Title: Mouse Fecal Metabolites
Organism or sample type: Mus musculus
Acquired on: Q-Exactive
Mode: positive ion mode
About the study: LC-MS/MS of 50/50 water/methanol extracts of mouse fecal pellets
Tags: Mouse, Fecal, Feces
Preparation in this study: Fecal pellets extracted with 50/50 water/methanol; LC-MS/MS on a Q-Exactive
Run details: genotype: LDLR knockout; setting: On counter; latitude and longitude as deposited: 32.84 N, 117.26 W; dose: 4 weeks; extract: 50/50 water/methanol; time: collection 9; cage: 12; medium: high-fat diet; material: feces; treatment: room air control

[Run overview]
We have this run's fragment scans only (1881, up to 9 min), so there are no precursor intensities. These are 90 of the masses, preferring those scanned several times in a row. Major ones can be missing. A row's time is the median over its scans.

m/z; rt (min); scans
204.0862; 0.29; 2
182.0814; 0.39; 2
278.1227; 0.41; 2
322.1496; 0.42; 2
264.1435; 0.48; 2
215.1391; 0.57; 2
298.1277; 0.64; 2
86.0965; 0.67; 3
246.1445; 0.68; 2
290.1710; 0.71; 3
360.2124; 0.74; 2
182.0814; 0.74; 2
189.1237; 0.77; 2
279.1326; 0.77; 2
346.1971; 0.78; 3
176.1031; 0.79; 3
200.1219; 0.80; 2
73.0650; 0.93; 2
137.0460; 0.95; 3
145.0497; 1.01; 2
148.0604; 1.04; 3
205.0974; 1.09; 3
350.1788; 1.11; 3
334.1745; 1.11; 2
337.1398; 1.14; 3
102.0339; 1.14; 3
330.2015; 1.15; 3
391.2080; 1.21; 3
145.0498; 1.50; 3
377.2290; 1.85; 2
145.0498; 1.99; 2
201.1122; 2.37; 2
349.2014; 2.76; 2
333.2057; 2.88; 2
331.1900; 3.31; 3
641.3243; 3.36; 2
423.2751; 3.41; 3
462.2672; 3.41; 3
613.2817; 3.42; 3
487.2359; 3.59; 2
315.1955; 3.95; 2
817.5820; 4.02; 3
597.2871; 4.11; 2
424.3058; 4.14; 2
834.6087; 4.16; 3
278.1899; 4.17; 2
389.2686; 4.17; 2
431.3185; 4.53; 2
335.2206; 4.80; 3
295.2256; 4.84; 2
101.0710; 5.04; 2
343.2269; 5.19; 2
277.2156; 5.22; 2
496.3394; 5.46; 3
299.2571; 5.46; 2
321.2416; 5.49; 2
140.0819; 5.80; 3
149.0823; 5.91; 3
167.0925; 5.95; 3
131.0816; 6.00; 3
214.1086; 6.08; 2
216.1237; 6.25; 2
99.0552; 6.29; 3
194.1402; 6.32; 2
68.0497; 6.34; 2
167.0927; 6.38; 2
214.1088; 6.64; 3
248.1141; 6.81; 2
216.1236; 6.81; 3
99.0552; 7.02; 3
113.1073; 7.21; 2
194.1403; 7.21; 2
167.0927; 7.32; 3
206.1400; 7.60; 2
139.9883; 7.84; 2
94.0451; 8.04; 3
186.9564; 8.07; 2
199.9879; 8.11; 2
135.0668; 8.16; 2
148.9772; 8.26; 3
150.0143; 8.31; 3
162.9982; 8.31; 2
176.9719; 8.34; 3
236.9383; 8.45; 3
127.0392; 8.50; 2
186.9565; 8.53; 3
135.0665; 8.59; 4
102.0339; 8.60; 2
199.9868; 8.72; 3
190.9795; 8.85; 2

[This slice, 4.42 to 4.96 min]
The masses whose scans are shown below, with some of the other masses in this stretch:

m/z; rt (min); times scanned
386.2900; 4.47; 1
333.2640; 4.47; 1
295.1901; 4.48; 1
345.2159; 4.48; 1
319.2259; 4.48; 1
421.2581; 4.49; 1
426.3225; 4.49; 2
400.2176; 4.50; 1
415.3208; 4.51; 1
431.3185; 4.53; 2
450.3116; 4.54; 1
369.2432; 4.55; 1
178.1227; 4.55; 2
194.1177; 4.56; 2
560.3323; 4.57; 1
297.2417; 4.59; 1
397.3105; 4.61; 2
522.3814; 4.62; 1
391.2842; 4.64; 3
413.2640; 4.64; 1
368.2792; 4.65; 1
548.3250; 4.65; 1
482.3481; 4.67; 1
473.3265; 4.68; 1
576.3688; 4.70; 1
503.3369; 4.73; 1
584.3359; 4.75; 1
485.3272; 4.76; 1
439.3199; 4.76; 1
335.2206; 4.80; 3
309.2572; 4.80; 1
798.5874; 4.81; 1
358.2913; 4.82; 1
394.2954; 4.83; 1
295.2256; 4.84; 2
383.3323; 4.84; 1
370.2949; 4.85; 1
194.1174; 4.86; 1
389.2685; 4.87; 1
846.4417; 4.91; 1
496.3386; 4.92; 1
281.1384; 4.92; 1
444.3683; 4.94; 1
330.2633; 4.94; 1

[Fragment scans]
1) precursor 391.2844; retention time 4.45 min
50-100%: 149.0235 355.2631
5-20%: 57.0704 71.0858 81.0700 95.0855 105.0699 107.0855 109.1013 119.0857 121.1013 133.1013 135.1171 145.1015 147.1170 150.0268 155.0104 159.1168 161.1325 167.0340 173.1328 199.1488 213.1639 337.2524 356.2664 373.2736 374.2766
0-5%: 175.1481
The ion is C24H39O4+. Estimated probability 1.00. Likely class: Steroids and steroid derivatives.
Peak assignments: 57.0704 C4H9+; 71.0858 C5H11+; 81.0700 C6H9+; 95.0855 C7H11+; 105.0699 C8H9+; 107.0855 C8H11+; 109.1013 C8H13+; 119.0857 C9H11+; 121.1013 C9H13+; 133.1013 C10H13+; 135.1171 C10H15+; 145.1015 C11H13+; 147.1170 C11H15+; 149.0235 C8H5O3+; 159.1168 C12H15+; 161.1325 C12H17+; 167.0340 C8H7O4+; 173.1328 C13H17+; 175.1481 C13H19+; 199.1488 C15H19+; 213.1639 C16H21+; 337.2524 C24H33O+ loss of 3 H2O; 355.2631 C24H35O2+ loss of 2 H2O; 373.2736 C24H37O3+ loss of H2O

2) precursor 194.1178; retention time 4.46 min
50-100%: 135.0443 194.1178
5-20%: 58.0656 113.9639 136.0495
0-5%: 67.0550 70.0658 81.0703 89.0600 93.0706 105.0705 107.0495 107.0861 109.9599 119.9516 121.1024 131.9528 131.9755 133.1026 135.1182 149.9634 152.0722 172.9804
The ion is C11H16NO2+. Estimated probability 1.00.
Peak assignments: 58.0656 C3H8N+; 93.0706 C7H9+; 107.0495 C7H7O+ loss of C4H9NO; 107.0861 C8H11+ loss of C3H5NO2; 135.0443 C8H7O2+ loss of C3H9N; 194.1178 C11H16NO2+ precursor

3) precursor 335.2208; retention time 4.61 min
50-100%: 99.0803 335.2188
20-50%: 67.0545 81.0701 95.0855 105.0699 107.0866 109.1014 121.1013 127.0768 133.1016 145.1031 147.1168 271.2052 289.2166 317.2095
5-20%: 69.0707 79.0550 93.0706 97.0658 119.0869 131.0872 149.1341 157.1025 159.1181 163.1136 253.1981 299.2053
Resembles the [M+H-2H2O]+ spectrum of FA 18:2;O3 (m/z 293.2111); the precursor differs by +C2H2O. That gives C20H31O4+. The link is tentative.
Peak assignments: 67.0545 C5H7+; 69.0707 C5H9+; 79.0550 C6H7+; 81.0701 C6H9+; 93.0706 C7H9+; 95.0855 C7H11+; 97.0658 C6H9O+; 105.0699 C8H9+; 107.0866 C8H11+; 109.1014 C8H13+; 121.1013 C9H13+; 133.1016 C10H13+; 147.1168 C11H15+; 159.1181 C12H15+; 271.2052 C19H27O+ loss of CH2O2 + H2O; 289.2166 C19H29O2+ loss of CH2O2; 317.2095 C20H29O3+ loss of H2O; 335.2188 C20H31O4+ precursor

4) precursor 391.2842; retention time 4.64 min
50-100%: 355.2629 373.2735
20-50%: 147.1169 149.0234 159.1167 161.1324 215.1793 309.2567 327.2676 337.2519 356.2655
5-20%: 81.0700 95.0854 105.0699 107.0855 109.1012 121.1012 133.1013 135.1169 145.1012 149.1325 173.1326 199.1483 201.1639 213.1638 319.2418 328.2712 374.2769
Tentative: 12-Ketolithocholic acid (C24H38O4, [M+H]+), CC(CCC(=O)O)C1CCC2C3CCC4CC(O)CCC4(C)C3CC(=O)C12C, or a close isomer. Class: Lipids and lipid-like molecules / Steroids and steroid derivatives.
Peak assignments: 95.0854 C7H11+; 105.0699 C8H9+; 107.0855 C8H11+; 109.1012 C8H13+; 121.1012 C9H13+; 133.1013 C10H13+; 135.1169 C10H15+; 145.1012 C11H13+; 147.1169 C11H15+; 149.1325 C11H17+; 159.1167 C12H15+; 161.1324 C12H17+; 173.1326 C13H17+; 199.1483 C15H19+; 201.1639 C15H21+; 213.1638 C16H21+; 215.1793 C16H23+; 309.2567 C23H33+; 319.2418 C24H31+; 327.2676 C23H35O+ loss of CH2O2 + H2O; 337.2519 C24H33O+ loss of 3 H2O; 355.2629 C24H35O2+ loss of 2 H2O; 373.2735 C24H37O3+ loss of H2O

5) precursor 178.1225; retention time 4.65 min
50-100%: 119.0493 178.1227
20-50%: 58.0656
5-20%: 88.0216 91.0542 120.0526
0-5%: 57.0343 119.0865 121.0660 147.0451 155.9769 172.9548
The ion is C11H16NO+. Estimated probability 1.00.
Peak assignments: 58.0656 C3H8N+; 91.0542 C7H7+ loss of C4H9NO; 119.0493 C8H7O+ loss of C3H9N; 178.1227 C11H16NO+ precursor
Possible structures for C11H16NO [M]+ (probability): (3-formylphenyl)methyl-trimethylazanium, C[N+](C)(C)Cc1cccc(C=O)c1 0.28; (2-formylphenyl)methyl-trimethylazanium, C[N+](C)(C)Cc1ccccc1C=O 0.27; trimethyl(phenacyl)azanium, C[N+](C)(C)CC(=O)c1ccccc1 0.16; (4-formylphenyl)methyl-trimethylazanium, C[N+](C)(C)Cc1ccc(C=O)cc1 0.04; not listed 0.25

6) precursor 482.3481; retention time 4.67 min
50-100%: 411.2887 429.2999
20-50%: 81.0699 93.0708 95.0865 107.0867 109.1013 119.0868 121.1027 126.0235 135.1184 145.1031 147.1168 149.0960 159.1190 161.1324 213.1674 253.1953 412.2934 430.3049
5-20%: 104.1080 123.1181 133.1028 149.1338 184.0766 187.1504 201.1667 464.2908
The ion is C27H48NO6+. Estimated probability 1.00. Likely class: Steroids and steroid derivatives.
Peak assignments: 81.0699 C6H9+; 93.0708 C7H9+; 95.0865 C7H11+; 107.0867 C8H11+; 109.1013 C8H13+; 119.0868 C9H11+; 123.1181 C9H15+; 147.1168 C11H15+; 149.0960 C10H13O+; 161.1324 C12H17+; 184.0766 C12H10NO+; 253.1953 C19H25+; 411.2887 C27H39O3+; 429.2999 C27H41O4+ loss of 2 H2O + NH3

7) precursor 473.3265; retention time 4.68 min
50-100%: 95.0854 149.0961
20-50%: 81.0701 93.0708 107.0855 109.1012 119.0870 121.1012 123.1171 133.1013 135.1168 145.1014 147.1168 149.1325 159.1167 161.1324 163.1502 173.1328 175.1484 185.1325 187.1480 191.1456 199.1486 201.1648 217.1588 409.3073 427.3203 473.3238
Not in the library, but it fragments like Platanic acid (CC(=O)C1CCC2(C(=O)O)CCC3(C)C(CCC4C5(C)CCC(O)C(C)(C)C5CCC43C)C12) offset by +13.9793 = +O -H2. That gives C29H44O5 ([M+H]+). Treat the relationship as a lead only.
Peak assignments: 81.0701 C6H9+; 93.0708 C7H9+; 95.0854 C7H11+; 107.0855 C8H11+; 109.1012 C8H13+; 121.1012 C9H13+; 123.1171 C9H15+; 133.1013 C10H13+; 135.1168 C10H15+; 145.1014 C11H13+; 147.1168 C11H15+; 149.0961 C10H13O+; 149.1325 C11H17+; 159.1167 C12H15+; 161.1324 C12H17+; 173.1328 C13H17+; 175.1484 C13H19+; 185.1325 C14H17+; 187.1480 C14H19+; 201.1648 C15H21+; 217.1588 C15H21O+; 409.3073 C28H41O2+ loss of CH2O2 + H2O; 427.3203 C28H43O3+ loss of CH2O2; 473.3238 C29H45O5+ precursor

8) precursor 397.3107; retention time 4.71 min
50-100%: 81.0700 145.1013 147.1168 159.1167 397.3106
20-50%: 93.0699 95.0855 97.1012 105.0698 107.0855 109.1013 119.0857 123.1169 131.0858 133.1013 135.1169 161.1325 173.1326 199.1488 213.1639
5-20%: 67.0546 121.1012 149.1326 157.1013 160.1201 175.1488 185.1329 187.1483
The ion is C27H41O2+. Estimated probability 1.00. Likely class: Steroids and steroid derivatives.
Peak assignments: 67.0546 C5H7+; 81.0700 C6H9+; 93.0699 C7H9+; 95.0855 C7H11+; 97.1012 C7H13+; 105.0698 C8H9+; 107.0855 C8H11+; 109.1013 C8H13+; 119.0857 C9H11+; 121.1012 C9H13+; 123.1169 C9H15+; 131.0858 C10H11+; 133.1013 C10H13+; 135.1169 C10H15+; 145.1013 C11H13+; 147.1168 C11H15+; 149.1326 C11H17+; 157.1013 C12H13+; 159.1167 C12H15+; 161.1325 C12H17+; 173.1326 C13H17+; 175.1488 C13H19+; 185.1329 C14H17+; 187.1483 C14H19+; 199.1488 C15H19+; 213.1639 C16H21+; 397.3106 C27H41O2+ precursor

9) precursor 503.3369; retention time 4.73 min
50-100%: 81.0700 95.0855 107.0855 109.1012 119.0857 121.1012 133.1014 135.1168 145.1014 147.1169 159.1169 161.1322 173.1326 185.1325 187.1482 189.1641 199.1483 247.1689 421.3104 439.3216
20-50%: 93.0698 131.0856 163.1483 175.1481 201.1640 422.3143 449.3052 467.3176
Ion C30H47O6+, likely [M+H]+ of C30H46O6; structure open. Estimated probability 0.82.
Peak assignments: 81.0700 C6H9+; 93.0698 C7H9+; 95.0855 C7H11+; 107.0855 C8H11+; 109.1012 C8H13+; 119.0857 C9H11+; 121.1012 C9H13+; 131.0856 C10H11+; 133.1014 C10H13+; 135.1168 C10H15+; 145.1014 C11H13+; 147.1169 C11H15+; 159.1169 C12H15+; 161.1322 C12H17+; 163.1483 C12H19+; 173.1326 C13H17+; 175.1481 C13H19+; 185.1325 C14H17+; 187.1482 C14H19+; 189.1641 C14H21+; 199.1483 C15H19+; 201.1640 C15H21+; 247.1689 C16H23O2+; 421.3104 C29H41O2+; 439.3216 C29H43O3+ loss of CH2O2 + H2O; 449.3052 C30H41O3+ loss of 3 H2O; 467.3176 C30H43O4+ loss of 2 H2O

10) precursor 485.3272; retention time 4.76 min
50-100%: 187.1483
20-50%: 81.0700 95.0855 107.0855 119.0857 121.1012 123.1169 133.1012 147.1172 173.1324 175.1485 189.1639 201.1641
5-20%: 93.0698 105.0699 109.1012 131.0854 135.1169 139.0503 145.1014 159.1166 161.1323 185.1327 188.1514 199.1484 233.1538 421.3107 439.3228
Elutes with scan 9, and the two masses fit one molecule, C30H46O6, as [M+H]+ there and [M+H-H2O]+ here. So this ion is probably C30H45O5+.
Peak assignments: 81.0700 C6H9+; 93.0698 C7H9+; 95.0855 C7H11+; 105.0699 C8H9+; 107.0855 C8H11+; 109.1012 C8H13+; 119.0857 C9H11+; 121.1012 C9H13+; 123.1169 C9H15+; 131.0854 C10H11+; 133.1012 C10H13+; 135.1169 C10H15+; 145.1014 C11H13+; 147.1172 C11H15+; 159.1166 C12H15+; 161.1323 C12H17+; 173.1324 C13H17+; 175.1485 C13H19+; 185.1327 C14H17+; 187.1483 C14H19+; 189.1639 C14H21+; 199.1484 C15H19+; 201.1641 C15H21+; 233.1538 C15H21O2+; 421.3107 C29H41O2+ loss of CH2O2 + H2O

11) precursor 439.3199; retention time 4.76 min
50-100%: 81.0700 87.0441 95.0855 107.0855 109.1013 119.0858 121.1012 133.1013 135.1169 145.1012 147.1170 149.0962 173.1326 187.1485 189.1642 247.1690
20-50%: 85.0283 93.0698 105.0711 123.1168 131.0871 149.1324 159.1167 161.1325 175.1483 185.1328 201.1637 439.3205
Level 3: related to the [M+H]+ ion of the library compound, CC(=CCCC(C)C1CCC2(C)C3=CCC4C(C)(C)C(=O)CCC4(C)C3CCC12C)C(=O)O, with -CH4 (-16.0313 Da). Formula C29H42O3, [M+H]+. Treat the relationship as a lead only.
Peak assignments: 81.0700 C6H9+; 93.0698 C7H9+; 95.0855 C7H11+; 105.0711 C8H9+; 107.0855 C8H11+; 109.1013 C8H13+; 119.0858 C9H11+; 121.1012 C9H13+; 123.1168 C9H15+; 133.1013 C10H13+; 135.1169 C10H15+; 145.1012 C11H13+; 147.1170 C11H15+; 149.0962 C10H13O+; 149.1324 C11H17+; 159.1167 C12H15+; 161.1325 C12H17+; 173.1326 C13H17+; 175.1483 C13H19+; 185.1328 C14H17+; 187.1485 C14H19+; 189.1642 C14H21+; 201.1637 C15H21+; 247.1690 C16H23O2+; 439.3205 C29H43O3+ precursor

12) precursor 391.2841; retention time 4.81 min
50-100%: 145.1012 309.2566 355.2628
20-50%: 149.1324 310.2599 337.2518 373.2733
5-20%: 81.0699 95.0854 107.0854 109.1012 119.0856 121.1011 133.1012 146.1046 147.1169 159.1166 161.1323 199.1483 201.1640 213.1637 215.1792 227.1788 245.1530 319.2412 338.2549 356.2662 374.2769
12-Ketolithocholic acid, C24H38O4, [M+H]+, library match (level 2). SMILES CC(CCC(=O)O)C1CCC2C3CCC4CC(O)CCC4(C)C3CC(=O)C12C No standard was run, so an isomer is possible. Class: Lipids and lipid-like molecules > Steroids and steroid derivatives.
Peak assignments: 81.0699 C6H9+; 95.0854 C7H11+; 107.0854 C8H11+; 109.1012 C8H13+; 119.0856 C9H11+; 121.1011 C9H13+; 133.1012 C10H13+; 145.1012 C11H13+; 147.1169 C11H15+; 149.1324 C11H17+; 159.1166 C12H15+; 161.1323 C12H17+; 199.1483 C15H19+; 201.1640 C15H21+; 213.1637 C16H21+; 215.1792 C16H23+; 227.1788 C17H23+; 245.1530 C16H21O2+; 309.2566 C23H33+; 319.2412 C24H31+; 337.2518 C24H33O+ loss of 3 H2O; 355.2628 C24H35O2+ loss of 2 H2O; 373.2733 C24H37O3+ loss of H2O

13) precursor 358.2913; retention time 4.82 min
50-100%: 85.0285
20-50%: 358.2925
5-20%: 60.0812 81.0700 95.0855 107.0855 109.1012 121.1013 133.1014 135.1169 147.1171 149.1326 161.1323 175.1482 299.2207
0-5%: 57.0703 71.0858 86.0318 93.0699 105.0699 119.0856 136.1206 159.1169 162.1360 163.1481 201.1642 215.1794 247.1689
The ion is C20H40NO4+. Estimated probability 0.98. Likely class: Fatty Acyls.
Peak assignments: 57.0703 C4H9+; 60.0812 C3H10N+; 71.0858 C5H11+; 81.0700 C6H9+; 85.0285 C4H5O2+; 93.0699 C7H9+; 95.0855 C7H11+; 107.0855 C8H11+; 109.1012 C8H13+; 119.0856 C9H11+; 121.1013 C9H13+; 133.1014 C10H13+; 135.1169 C10H15+; 147.1171 C11H15+; 149.1326 C11H17+; 161.1323 C12H17+; 175.1482 C13H19+; 299.2207 C17H31O4+ loss of C3H9N; 358.2925 C20H40NO4+ precursor

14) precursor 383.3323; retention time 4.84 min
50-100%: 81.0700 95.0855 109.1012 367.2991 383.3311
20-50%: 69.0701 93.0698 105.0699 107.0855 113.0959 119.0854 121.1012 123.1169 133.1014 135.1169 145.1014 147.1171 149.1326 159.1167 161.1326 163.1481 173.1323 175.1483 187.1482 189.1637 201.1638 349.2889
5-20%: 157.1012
Putatively 24-oxocholesterol (LMST01010133) (C27H44O2, [M+H-H2O]+): CC(C)C(=O)CCC(C)C1CCC2C3CC=C4CC(O)CCC4(C)C3CCC12C. (Lipids and lipid-like molecules > Steroids and steroid derivatives).
Peak assignments: 69.0701 C5H9+; 81.0700 C6H9+; 93.0698 C7H9+; 95.0855 C7H11+; 105.0699 C8H9+; 107.0855 C8H11+; 109.1012 C8H13+; 119.0854 C9H11+; 121.1012 C9H13+; 123.1169 C9H15+; 133.1014 C10H13+; 135.1169 C10H15+; 145.1014 C11H13+; 147.1171 C11H15+; 149.1326 C11H17+; 157.1012 C12H13+; 159.1167 C12H15+; 161.1326 C12H17+; 163.1481 C12H19+; 173.1323 C13H17+; 175.1483 C13H19+; 187.1482 C14H19+; 189.1637 C14H21+; 201.1638 C15H21+; 383.3311 C27H43O+ precursor

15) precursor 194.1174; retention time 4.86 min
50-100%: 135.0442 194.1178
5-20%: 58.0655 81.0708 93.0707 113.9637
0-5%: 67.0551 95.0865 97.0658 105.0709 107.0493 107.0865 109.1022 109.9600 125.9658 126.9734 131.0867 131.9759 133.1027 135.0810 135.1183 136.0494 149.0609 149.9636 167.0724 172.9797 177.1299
The ion is C11H16NO2+. Estimated probability 1.00.
Peak assignments: 58.0655 C3H8N+; 67.0551 C5H7+; 81.0708 C6H9+; 93.0707 C7H9+; 95.0865 C7H11+ loss of C4H5NO2; 107.0493 C7H7O+ loss of C4H9NO; 107.0865 C8H11+ loss of C3H5NO2; 135.0442 C8H7O2+ loss of C3H9N; 194.1178 C11H16NO2+ precursor

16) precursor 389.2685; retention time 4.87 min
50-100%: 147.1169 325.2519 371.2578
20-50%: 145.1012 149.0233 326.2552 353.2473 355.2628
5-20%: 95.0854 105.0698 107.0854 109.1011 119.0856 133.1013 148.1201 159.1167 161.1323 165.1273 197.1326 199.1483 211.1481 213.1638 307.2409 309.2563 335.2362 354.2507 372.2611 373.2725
The ion is C24H37O4+. Estimated probability 1.00. Likely class: Steroids and steroid derivatives.
Peak assignments: 95.0854 C7H11+; 105.0698 C8H9+; 107.0854 C8H11+; 109.1011 C8H13+; 119.0856 C9H11+; 133.1013 C10H13+; 145.1012 C11H13+; 147.1169 C11H15+; 149.0233 C8H5O3+; 159.1167 C12H15+; 161.1323 C12H17+; 165.1273 C11H17O+; 197.1326 C15H17+; 199.1483 C15H19+; 211.1481 C16H19+; 213.1638 C16H21+; 307.2409 C23H31+; 309.2563 C23H33+ loss of CH4O4; 325.2519 C23H33O+ loss of CH2O2 + H2O; 335.2362 C24H31O+ loss of 3 H2O; 353.2473 C24H33O2+ loss of 2 H2O; 371.2578 C24H35O3+ loss of H2O

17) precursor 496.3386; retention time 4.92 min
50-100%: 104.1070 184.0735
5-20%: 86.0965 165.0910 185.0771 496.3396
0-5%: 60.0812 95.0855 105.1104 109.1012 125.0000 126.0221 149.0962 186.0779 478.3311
lysophosphatidylcholine; LPC 16:0; C24H50NO7P; [M+H]+.
Peak assignments: 86.0965 C5H12N+; 104.1070 C5H14NO+; 125.0000 C2H6O4P+; 165.0910 C10H13O2+; 184.0735 C5H15NO4P+; 496.3396 C24H51NO7P+ precursor

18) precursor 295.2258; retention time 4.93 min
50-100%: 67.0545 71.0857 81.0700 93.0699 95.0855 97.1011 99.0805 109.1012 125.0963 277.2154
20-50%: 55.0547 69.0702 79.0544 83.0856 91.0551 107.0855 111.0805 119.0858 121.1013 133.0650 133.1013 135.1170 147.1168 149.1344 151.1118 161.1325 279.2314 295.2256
The ion is C18H31O3+. Estimated probability 1.00.
Peak assignments: 55.0547 C4H7+; 67.0545 C5H7+; 69.0702 C5H9+; 71.0857 C5H11+; 79.0544 C6H7+; 81.0700 C6H9+; 83.0856 C6H11+; 91.0551 C7H7+; 93.0699 C7H9+; 95.0855 C7H11+; 97.1011 C7H13+; 99.0805 C6H11O+; 107.0855 C8H11+; 109.1012 C8H13+; 111.0805 C7H11O+; 119.0858 C9H11+; 121.1013 C9H13+; 125.0963 C8H13O+; 133.0650 C9H9O+; 133.1013 C10H13+; 135.1170 C10H15+; 147.1168 C11H15+; 151.1118 C10H15O+; 161.1325 C12H17+; 277.2154 C18H29O2+ loss of H2O; 295.2256 C18H31O3+ precursor

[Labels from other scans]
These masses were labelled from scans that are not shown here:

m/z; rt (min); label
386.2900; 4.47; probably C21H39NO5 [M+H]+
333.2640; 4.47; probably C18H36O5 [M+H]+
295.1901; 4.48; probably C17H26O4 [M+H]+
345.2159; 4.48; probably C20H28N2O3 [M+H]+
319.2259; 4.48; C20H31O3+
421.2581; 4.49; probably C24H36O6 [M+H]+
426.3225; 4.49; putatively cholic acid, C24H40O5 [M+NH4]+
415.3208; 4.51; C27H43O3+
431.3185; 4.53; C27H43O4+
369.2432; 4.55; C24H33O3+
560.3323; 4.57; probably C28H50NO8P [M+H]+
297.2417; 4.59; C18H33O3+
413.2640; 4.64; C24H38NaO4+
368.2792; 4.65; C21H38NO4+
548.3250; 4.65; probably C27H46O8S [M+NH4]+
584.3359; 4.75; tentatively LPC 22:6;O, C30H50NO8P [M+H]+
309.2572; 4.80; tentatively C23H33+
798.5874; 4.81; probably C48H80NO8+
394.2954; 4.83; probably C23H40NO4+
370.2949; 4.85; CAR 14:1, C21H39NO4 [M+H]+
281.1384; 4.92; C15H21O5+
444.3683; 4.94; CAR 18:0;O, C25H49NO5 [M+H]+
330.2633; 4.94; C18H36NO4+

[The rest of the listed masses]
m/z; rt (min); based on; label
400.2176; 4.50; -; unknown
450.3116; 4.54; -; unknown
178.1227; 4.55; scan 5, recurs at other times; C11H16NO+ (perhaps background, or a peak's tail)
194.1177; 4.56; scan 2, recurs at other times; C11H16NO2+ (perhaps background, or a peak's tail)
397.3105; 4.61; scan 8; C27H41O2+
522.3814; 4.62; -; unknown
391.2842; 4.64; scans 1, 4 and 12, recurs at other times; putatively 12-Ketolithocholic acid, C24H38O4 [M+H]+ (perhaps background, or a peak's tail)
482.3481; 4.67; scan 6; C27H48NO6+
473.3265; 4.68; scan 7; probably C29H44O5 [M+H]+
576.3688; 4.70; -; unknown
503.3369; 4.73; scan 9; probably C30H46O6 [M+H]+
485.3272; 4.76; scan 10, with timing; probably [M+H-H2O]+ of the molecule that gives 503.3369 (C30H46O6)
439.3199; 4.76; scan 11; probably C29H42O3 [M+H]+
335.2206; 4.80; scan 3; C20H31O4+
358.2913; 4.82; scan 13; C20H40NO4+
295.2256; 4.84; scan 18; C18H31O3+
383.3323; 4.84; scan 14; putatively 24-oxocholesterol (LMST01010133), C27H44O2 [M+H-H2O]+
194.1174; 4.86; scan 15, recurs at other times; C11H16NO2+ (perhaps background, or a peak's tail)
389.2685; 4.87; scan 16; C24H37O4+
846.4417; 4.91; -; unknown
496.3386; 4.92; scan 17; LPC 16:0, C24H50NO7P [M+H]+

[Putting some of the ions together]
- At 4.73 min, 2 masses probably come from one molecule, C30H46O6: 503.3369 [M+H]+ and 485.3272 [M+H-H2O]+.